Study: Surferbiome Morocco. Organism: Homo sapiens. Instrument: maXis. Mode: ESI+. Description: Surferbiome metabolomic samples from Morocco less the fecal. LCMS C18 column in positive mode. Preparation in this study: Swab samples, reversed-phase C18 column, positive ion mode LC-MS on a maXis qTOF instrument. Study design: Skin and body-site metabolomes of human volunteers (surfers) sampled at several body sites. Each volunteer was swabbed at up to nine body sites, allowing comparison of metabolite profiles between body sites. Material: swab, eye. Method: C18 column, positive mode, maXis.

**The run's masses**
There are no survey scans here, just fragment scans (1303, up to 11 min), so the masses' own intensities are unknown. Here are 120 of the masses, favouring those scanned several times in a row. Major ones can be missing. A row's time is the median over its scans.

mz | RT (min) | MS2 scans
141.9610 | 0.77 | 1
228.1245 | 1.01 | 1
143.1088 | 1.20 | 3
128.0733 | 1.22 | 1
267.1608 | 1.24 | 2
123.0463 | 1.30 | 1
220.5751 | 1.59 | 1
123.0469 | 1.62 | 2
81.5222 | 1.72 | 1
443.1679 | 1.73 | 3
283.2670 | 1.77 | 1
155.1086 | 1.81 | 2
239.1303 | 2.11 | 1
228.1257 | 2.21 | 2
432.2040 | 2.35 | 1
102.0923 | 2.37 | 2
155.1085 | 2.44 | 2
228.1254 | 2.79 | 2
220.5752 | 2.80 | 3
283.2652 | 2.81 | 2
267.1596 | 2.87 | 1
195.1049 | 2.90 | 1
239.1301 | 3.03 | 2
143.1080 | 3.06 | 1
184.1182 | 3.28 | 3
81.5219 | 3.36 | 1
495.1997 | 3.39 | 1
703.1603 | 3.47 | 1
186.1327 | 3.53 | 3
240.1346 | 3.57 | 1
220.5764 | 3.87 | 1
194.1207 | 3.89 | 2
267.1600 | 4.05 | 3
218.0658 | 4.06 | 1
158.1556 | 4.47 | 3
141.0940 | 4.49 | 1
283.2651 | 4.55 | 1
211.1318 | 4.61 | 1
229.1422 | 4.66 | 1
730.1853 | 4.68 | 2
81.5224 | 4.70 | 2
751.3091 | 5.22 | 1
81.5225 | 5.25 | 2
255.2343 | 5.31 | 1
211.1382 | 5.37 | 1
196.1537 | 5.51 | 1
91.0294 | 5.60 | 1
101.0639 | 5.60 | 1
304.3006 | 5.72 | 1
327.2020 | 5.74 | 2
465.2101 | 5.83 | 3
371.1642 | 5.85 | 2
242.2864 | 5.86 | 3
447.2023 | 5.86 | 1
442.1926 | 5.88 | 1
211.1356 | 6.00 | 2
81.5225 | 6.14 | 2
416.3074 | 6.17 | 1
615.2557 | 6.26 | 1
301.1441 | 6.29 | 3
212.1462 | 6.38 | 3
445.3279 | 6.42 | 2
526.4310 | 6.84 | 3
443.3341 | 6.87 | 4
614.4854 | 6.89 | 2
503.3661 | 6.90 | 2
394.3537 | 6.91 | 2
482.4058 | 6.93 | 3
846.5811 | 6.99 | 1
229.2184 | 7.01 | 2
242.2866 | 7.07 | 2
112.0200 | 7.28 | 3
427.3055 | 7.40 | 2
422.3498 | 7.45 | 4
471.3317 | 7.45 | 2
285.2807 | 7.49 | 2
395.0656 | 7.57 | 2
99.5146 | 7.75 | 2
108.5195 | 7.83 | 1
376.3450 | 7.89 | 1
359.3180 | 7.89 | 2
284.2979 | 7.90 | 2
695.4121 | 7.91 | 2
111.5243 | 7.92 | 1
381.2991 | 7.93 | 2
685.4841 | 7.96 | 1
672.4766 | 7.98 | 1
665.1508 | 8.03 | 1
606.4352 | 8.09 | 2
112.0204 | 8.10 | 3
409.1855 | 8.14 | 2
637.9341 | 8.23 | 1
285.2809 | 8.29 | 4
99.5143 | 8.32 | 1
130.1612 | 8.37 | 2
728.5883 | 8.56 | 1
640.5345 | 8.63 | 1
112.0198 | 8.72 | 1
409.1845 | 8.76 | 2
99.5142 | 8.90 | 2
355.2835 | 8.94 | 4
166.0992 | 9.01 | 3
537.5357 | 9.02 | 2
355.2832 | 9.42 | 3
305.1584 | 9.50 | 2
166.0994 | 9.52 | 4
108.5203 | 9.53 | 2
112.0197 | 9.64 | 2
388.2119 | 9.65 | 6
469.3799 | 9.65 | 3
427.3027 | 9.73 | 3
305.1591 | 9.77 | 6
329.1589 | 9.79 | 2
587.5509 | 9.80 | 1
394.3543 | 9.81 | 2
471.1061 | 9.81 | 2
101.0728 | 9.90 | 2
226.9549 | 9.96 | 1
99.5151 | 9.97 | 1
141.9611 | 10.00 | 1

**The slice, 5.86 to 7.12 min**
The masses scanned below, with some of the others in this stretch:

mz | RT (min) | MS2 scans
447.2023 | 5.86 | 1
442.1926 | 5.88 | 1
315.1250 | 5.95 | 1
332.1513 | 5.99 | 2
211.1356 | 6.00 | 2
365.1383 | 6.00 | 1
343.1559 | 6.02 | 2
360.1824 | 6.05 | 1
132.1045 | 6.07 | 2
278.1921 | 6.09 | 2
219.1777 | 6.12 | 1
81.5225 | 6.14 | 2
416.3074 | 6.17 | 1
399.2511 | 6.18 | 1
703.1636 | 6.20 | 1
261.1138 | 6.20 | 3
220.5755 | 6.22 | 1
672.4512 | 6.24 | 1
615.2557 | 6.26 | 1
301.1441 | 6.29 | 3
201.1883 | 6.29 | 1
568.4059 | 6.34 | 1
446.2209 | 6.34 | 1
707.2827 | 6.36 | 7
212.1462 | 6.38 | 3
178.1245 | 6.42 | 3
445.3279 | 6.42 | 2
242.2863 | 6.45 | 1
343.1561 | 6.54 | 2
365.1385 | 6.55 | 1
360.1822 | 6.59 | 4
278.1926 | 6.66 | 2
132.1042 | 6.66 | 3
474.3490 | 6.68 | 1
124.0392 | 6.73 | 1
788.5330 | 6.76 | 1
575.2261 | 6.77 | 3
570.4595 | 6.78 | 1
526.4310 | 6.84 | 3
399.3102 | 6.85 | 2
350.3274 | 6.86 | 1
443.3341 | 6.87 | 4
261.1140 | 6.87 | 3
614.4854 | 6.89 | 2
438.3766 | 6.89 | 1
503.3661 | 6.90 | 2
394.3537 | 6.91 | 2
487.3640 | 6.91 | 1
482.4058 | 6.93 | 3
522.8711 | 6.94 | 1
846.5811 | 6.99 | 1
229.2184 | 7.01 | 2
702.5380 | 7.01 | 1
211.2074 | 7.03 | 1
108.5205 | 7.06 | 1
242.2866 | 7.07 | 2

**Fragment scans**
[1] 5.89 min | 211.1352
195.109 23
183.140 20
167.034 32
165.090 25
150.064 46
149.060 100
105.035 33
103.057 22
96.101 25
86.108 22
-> Mass differences fit CO to 183.140.

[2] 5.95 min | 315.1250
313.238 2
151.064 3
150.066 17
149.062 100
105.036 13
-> Tentative composition C18H19O5+. This ion alone may not settle the call.

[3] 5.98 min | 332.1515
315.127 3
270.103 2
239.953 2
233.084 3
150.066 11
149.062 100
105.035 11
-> Tentative composition C18H22NO5+. This scan alone may not settle the call.

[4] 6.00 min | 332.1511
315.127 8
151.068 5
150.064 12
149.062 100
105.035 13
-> Assigned product ions: 315.127 C18H19O5+, 149.062 C9H9O2+, 105.035 C7H5O+. Likely Diethylene glycol dibenzoate, O=C(OCCOCCOC(=O)c1ccccc1)c1ccccc1 or a close isomer (C18H18O5, [M+NH4]+). Likely class: Benzene and substituted derivatives.
Structure candidates for C18H18O5 [M+NH4]+, most likely first: Diethylene glycol dibenzoate, O=C(OCCOCCOC(=O)c1ccccc1)c1ccccc1, p=0.48; other, p=0.52

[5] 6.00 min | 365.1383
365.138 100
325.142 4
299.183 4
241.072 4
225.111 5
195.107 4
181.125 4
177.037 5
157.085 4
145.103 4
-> Composition C20H22NaO5+; not identified further. This ion alone may not settle the call.

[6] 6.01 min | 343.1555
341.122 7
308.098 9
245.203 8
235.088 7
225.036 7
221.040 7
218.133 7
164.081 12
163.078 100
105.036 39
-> [M+H]+ of C20H22O5, probably Di(propylene glycol) dibenzoate, CC(COCC(C)OC(=O)c1ccccc1)OC(=O)c1ccccc1. This scan alone may not settle the call.
Structure candidates for C20H22O5 [M+H]+, most likely first: Di(propylene glycol) dibenzoate, CC(COCC(C)OC(=O)c1ccccc1)OC(=O)c1ccccc1, p=0.73; 2-(2-benzoyloxypropoxy)propyl benzoate, CC(COC(=O)c1ccccc1)OCC(C)OC(=O)c1ccccc1, p=0.04; 3-(2-benzoyloxypropoxy)propyl benzoate, CC(COCCCOC(=O)c1ccccc1)OC(=O)c1ccccc1, p=0.04; other, p=0.19

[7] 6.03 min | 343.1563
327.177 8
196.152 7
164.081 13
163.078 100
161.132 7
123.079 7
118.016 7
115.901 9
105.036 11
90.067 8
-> Fragments: 163.078 C10H11O2+, 105.036 C7H5O+. [M+H]+ of C20H22O5, probably Di(propylene glycol) dibenzoate, CC(COCC(C)OC(=O)c1ccccc1)OC(=O)c1ccccc1.
Structure candidates for C20H22O5 [M+H]+, most likely first: Di(propylene glycol) dibenzoate, CC(COCC(C)OC(=O)c1ccccc1)OC(=O)c1ccccc1, p=0.78; 2-(2-benzoyloxypropoxy)propyl benzoate, CC(COC(=O)c1ccccc1)OCC(C)OC(=O)c1ccccc1, p=0.05; 3-(2-benzoyloxypropoxy)propyl benzoate, CC(COCCCOC(=O)c1ccccc1)OC(=O)c1ccccc1, p=0.05; other, p=0.12

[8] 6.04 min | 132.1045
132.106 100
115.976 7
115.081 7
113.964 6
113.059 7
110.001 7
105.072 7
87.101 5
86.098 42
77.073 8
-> Mass differences fit CH2O2 to 86.098. Low-mass fragments fit 86.098 C5H12N+. Often a marker: 86.098 (leucine or isoleucine immonium); isomers are possible.

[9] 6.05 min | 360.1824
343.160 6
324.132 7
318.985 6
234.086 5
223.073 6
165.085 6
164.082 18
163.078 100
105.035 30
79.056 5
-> Tentative composition C20H26NO5+. This ion alone may not settle the call.

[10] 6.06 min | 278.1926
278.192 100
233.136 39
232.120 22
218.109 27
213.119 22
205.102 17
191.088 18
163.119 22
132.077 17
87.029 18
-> Fragments: 233.136 C18H17+, 205.102 C16H13+, 191.088 C15H11+. Tentative composition C20H24N+.

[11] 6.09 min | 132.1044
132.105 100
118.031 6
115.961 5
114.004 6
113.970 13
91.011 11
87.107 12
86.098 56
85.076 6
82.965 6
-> Mass differences fit CH2O2 to 86.098. Low-mass fragments fit 86.098 C5H12N+. Often a marker: 86.098 (leucine or isoleucine immonium); isomers are possible.

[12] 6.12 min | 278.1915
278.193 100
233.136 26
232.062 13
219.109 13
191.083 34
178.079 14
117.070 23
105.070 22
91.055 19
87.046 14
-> Fragment formulas: 233.136 C18H17+, 117.070 C9H9+, 105.070 C8H9+. Composition C20H24N+; not identified further.

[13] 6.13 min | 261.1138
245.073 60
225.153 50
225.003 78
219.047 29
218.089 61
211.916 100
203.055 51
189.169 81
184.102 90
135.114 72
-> Tentative composition C13H18NaO4+. This ion alone may not settle the call. Much of the strong signal is not assigned to this ion.

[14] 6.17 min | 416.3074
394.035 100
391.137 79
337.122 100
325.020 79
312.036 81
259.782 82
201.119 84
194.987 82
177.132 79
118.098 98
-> Low-mass fragments fit 118.098 C4H12N3O+.

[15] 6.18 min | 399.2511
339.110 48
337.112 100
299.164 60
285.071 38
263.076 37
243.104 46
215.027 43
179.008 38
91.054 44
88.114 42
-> Tentative composition C18H40O7P+. This scan alone may not settle the call.

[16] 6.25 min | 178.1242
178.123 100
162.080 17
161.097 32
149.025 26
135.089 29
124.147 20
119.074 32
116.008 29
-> Tentative composition C11H16NO+.

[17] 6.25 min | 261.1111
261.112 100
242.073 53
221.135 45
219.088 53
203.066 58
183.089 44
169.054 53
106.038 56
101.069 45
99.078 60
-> Tentative composition C13H18NaO4+. This ion alone may not settle the call. Much of the strong signal is not assigned to this ion.

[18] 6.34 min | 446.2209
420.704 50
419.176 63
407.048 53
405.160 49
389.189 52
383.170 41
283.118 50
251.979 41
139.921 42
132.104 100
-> Assigned ions: 283.118 C14H19O6+, 132.104 C6H14NO2+. Tentative composition C24H32NO7+. Much of the strong signal is not assigned to this ion.

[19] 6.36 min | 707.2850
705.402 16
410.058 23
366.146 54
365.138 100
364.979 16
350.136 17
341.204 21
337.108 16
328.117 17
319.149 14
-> [2M+Na]+ of C20H22O5; best candidate, uncertain: Di(propylene glycol) dibenzoate, CC(COCC(C)OC(=O)c1ccccc1)OC(=O)c1ccccc1. This ion alone may not settle the call.

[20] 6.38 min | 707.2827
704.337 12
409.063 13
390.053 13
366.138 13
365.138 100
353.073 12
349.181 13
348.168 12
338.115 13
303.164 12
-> Tentatively Di(propylene glycol) dibenzoate, CC(COCC(C)OC(=O)c1ccccc1)OC(=O)c1ccccc1 or a related isomer (C20H22O5, [2M+Na]+). This ion alone may not settle the call.

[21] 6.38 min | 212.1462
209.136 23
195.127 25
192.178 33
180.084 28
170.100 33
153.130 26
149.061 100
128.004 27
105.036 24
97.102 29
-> Mass differences fit C3H6 to 170.100. Low-mass fragments fit 97.102 C7H13+.

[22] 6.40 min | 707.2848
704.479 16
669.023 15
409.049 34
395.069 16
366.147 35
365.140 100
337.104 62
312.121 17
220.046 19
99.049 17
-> Tentatively Di(propylene glycol) dibenzoate, CC(COCC(C)OC(=O)c1ccccc1)OC(=O)c1ccccc1 or a related isomer (C20H22O5, [2M+Na]+). This ion alone may not settle the call.

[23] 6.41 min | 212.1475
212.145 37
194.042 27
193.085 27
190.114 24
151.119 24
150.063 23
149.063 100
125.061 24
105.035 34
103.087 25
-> Low-mass fragments fit 103.087 C4H11N2O+.

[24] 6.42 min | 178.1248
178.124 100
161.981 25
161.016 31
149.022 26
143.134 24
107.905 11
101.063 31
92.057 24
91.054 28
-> Tentative composition C11H16NO+. This scan alone may not settle the call.

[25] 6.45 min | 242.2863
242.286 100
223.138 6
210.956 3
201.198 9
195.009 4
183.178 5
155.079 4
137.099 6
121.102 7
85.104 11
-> Tentative composition C16H36N+.

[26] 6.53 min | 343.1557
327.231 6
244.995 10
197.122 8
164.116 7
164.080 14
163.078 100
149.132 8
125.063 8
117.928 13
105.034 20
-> [M+H]+ of C20H22O5; best candidate, uncertain: Di(propylene glycol) dibenzoate, CC(COCC(C)OC(=O)c1ccccc1)OC(=O)c1ccccc1. This scan alone may not settle the call.
Structure candidates for C20H22O5 [M+H]+, most likely first: Di(propylene glycol) dibenzoate, CC(COCC(C)OC(=O)c1ccccc1)OC(=O)c1ccccc1, p=0.65; 3-(3-benzoyloxypropoxy)propyl benzoate, O=C(OCCCOCCCOC(=O)c1ccccc1)c1ccccc1, p=0.09; 2-(2-benzoyloxypropoxy)propyl benzoate, CC(COC(=O)c1ccccc1)OCC(C)OC(=O)c1ccccc1, p=0.08; other, p=0.18

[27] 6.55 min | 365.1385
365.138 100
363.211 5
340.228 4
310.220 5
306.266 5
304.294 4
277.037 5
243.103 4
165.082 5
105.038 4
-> Composition C20H22NaO5+; not identified further. This ion alone may not settle the call.

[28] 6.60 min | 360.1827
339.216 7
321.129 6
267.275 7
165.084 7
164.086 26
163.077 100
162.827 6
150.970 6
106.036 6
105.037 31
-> Tentative composition C20H26NO5+. This scan alone may not settle the call.

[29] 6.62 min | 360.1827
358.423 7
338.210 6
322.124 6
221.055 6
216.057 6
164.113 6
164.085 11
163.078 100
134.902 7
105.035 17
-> Assigned product ions: 163.078 C10H11O2+, 105.035 C7H5O+. Tentative composition C20H26NO5+.

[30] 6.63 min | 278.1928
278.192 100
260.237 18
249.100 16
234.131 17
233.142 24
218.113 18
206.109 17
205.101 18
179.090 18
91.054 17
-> Peaks explained: 234.131 C17H16N+, 91.054 C7H7+. Composition C20H24N+; not identified further.

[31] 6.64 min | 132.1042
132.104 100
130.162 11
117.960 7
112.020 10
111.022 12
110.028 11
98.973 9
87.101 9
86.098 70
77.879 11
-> Mass differences fit CH2O2 to 86.098. Low-mass fragments fit 86.098 C5H12N+. Often a marker: 86.098 (leucine or isoleucine immonium); isomers are possible.

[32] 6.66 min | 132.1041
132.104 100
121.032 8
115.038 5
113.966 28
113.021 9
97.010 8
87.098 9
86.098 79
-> Mass differences fit CH2O2 to 86.098. Low-mass fragments fit 86.098 C5H12N+. Often a marker: 86.098 (leucine or isoleucine immonium); isomers are possible.

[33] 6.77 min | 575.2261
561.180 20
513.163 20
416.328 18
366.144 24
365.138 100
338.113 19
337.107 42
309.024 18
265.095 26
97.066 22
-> Ranked ion formulas (unconfirmed): C26H36N2NaO11+ 0.10.

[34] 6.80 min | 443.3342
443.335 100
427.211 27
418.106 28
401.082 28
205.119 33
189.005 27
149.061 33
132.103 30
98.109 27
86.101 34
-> Tentative composition C23H48NaO6+. This ion alone may not settle the call. Much of the strong signal is not assigned to this ion.

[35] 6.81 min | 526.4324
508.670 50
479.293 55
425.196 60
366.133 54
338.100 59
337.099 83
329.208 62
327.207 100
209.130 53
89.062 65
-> Tentative composition C27H60NO8+. This ion alone may not settle the call. Much of the strong signal is not assigned to this ion.

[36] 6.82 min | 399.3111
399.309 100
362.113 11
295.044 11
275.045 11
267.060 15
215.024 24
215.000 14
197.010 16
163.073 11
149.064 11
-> Composition C21H44NaO5+; not identified further. This ion alone may not settle the call. Much of the strong signal is not assigned to this ion.

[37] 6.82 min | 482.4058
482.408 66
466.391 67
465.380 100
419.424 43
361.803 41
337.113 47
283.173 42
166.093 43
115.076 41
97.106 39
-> Tentative composition C25H56NO7+. This spectrum alone may not be enough to confirm it. Much of the strong signal is not assigned to this ion.

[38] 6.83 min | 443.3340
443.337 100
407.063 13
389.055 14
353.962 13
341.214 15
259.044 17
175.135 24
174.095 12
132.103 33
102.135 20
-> Tentative composition C23H48NaO6+. This ion alone may not settle the call. Much of the strong signal is not assigned to this ion.

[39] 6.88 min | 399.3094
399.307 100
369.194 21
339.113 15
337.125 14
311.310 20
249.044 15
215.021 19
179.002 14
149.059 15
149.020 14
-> Composition C21H44NaO5+; not identified further. This ion alone may not settle the call. Much of the strong signal is not assigned to this ion.

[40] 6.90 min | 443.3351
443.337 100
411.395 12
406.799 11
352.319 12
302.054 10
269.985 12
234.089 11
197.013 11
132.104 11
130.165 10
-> Tentative composition C23H48NaO6+. This ion alone may not settle the call.

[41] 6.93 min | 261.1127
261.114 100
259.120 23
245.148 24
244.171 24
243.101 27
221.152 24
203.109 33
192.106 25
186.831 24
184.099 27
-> Tentative composition C13H18NaO4+. This ion alone may not settle the call. Much of the strong signal is not assigned to this ion.

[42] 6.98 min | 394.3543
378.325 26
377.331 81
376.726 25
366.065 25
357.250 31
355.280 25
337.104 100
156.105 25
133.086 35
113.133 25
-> Composition C21H48NO5+; not identified further. This scan alone may not settle the call. Much of the strong signal is not assigned to this ion.

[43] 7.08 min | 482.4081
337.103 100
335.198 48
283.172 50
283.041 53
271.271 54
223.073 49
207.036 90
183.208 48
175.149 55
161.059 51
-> Composition C25H56NO7+; not identified further. This scan alone may not settle the call. Much of the strong signal is not assigned to this ion.

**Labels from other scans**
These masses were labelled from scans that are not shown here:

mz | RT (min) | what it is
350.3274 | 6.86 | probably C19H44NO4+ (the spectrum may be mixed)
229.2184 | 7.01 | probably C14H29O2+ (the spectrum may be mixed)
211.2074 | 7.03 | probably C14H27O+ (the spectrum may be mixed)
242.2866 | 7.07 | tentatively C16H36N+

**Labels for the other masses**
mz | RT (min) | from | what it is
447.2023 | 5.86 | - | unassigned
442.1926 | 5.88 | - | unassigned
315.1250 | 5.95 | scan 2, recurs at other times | tentatively C18H19O5+ (perhaps background, or a peak's tail)
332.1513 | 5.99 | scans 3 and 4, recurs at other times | likely Diethylene glycol dibenzoate or an isomer, C18H18O5 [M+NH4]+, usually a lab contaminant (perhaps background, or a peak's tail)
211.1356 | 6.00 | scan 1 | unassigned
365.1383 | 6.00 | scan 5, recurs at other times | probably C20H22NaO5+ (perhaps background, or a peak's tail)
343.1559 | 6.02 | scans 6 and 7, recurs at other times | likely Di(propylene glycol) dibenzoate, C20H22O5 [M+H]+, usually a lab contaminant (perhaps background, or a peak's tail)
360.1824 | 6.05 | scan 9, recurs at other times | tentatively C20H26NO5+ (perhaps background, or a peak's tail)
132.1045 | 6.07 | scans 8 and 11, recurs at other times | unassigned (perhaps background, or a peak's tail)
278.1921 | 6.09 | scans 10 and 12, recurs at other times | tentatively C20H24N+ (perhaps background, or a peak's tail)
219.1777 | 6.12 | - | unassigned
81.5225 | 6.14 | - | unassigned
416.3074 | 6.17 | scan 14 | unassigned
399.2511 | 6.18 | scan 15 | tentatively C18H40O7P+
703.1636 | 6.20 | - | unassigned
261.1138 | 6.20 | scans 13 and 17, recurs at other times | tentatively C13H18NaO4+ (the spectrum may be mixed) (perhaps background, or a peak's tail)
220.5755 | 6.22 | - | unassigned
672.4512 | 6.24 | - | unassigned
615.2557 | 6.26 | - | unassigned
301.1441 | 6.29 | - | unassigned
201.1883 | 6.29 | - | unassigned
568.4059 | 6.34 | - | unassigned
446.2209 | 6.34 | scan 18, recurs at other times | tentatively C24H32NO7+ (the spectrum may be mixed) (perhaps background, or a peak's tail)
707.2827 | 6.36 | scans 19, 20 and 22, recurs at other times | tentatively Di(propylene glycol) dibenzoate, C20H22O5 [2M+Na]+, usually a lab contaminant (perhaps background, or a peak's tail)
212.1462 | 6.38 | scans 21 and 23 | unassigned
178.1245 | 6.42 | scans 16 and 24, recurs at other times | tentatively C11H16NO+ (perhaps background, or a peak's tail)
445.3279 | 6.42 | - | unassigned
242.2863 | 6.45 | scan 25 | tentatively C16H36N+
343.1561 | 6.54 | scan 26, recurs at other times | tentatively Di(propylene glycol) dibenzoate, C20H22O5 [M+H]+, usually a lab contaminant (perhaps background, or a peak's tail)
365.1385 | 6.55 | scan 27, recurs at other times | probably C20H22NaO5+ (perhaps background, or a peak's tail)
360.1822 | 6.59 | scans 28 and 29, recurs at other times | tentatively C20H26NO5+ (perhaps background, or a peak's tail)
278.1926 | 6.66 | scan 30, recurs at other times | probably C20H24N+ (perhaps background, or a peak's tail)
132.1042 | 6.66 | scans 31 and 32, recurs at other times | unassigned (perhaps background, or a peak's tail)
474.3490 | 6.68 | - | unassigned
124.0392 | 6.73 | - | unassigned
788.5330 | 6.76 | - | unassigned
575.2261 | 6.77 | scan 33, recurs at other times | unassigned (perhaps background, or a peak's tail)
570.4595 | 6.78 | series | probably a PEG-type polymer or detergent, in a series 44.026 Da apart in neutral mass
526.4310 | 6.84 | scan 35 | tentatively C27H60NO8+ (the spectrum may be mixed), in a PEG-type series, so probably a contaminant
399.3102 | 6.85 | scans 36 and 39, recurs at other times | probably C21H44NaO5+ (the spectrum may be mixed) (perhaps background, or a peak's tail)
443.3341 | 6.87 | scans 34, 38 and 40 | tentatively C23H48NaO6+ (the spectrum may be mixed)
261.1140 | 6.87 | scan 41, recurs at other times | tentatively C13H18NaO4+ (the spectrum may be mixed) (perhaps background, or a peak's tail)
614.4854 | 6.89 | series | probably a PEG-type polymer or detergent, in a series 44.026 Da apart in neutral mass
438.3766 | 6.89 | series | probably a PEG-type polymer or detergent, in a series 44.026 Da apart in neutral mass
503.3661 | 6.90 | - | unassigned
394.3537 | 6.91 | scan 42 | probably C21H48NO5+ (the spectrum may be mixed)
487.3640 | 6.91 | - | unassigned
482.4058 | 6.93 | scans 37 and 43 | tentatively C25H56NO7+ (the spectrum may be mixed), in a PEG-type series, so probably a contaminant
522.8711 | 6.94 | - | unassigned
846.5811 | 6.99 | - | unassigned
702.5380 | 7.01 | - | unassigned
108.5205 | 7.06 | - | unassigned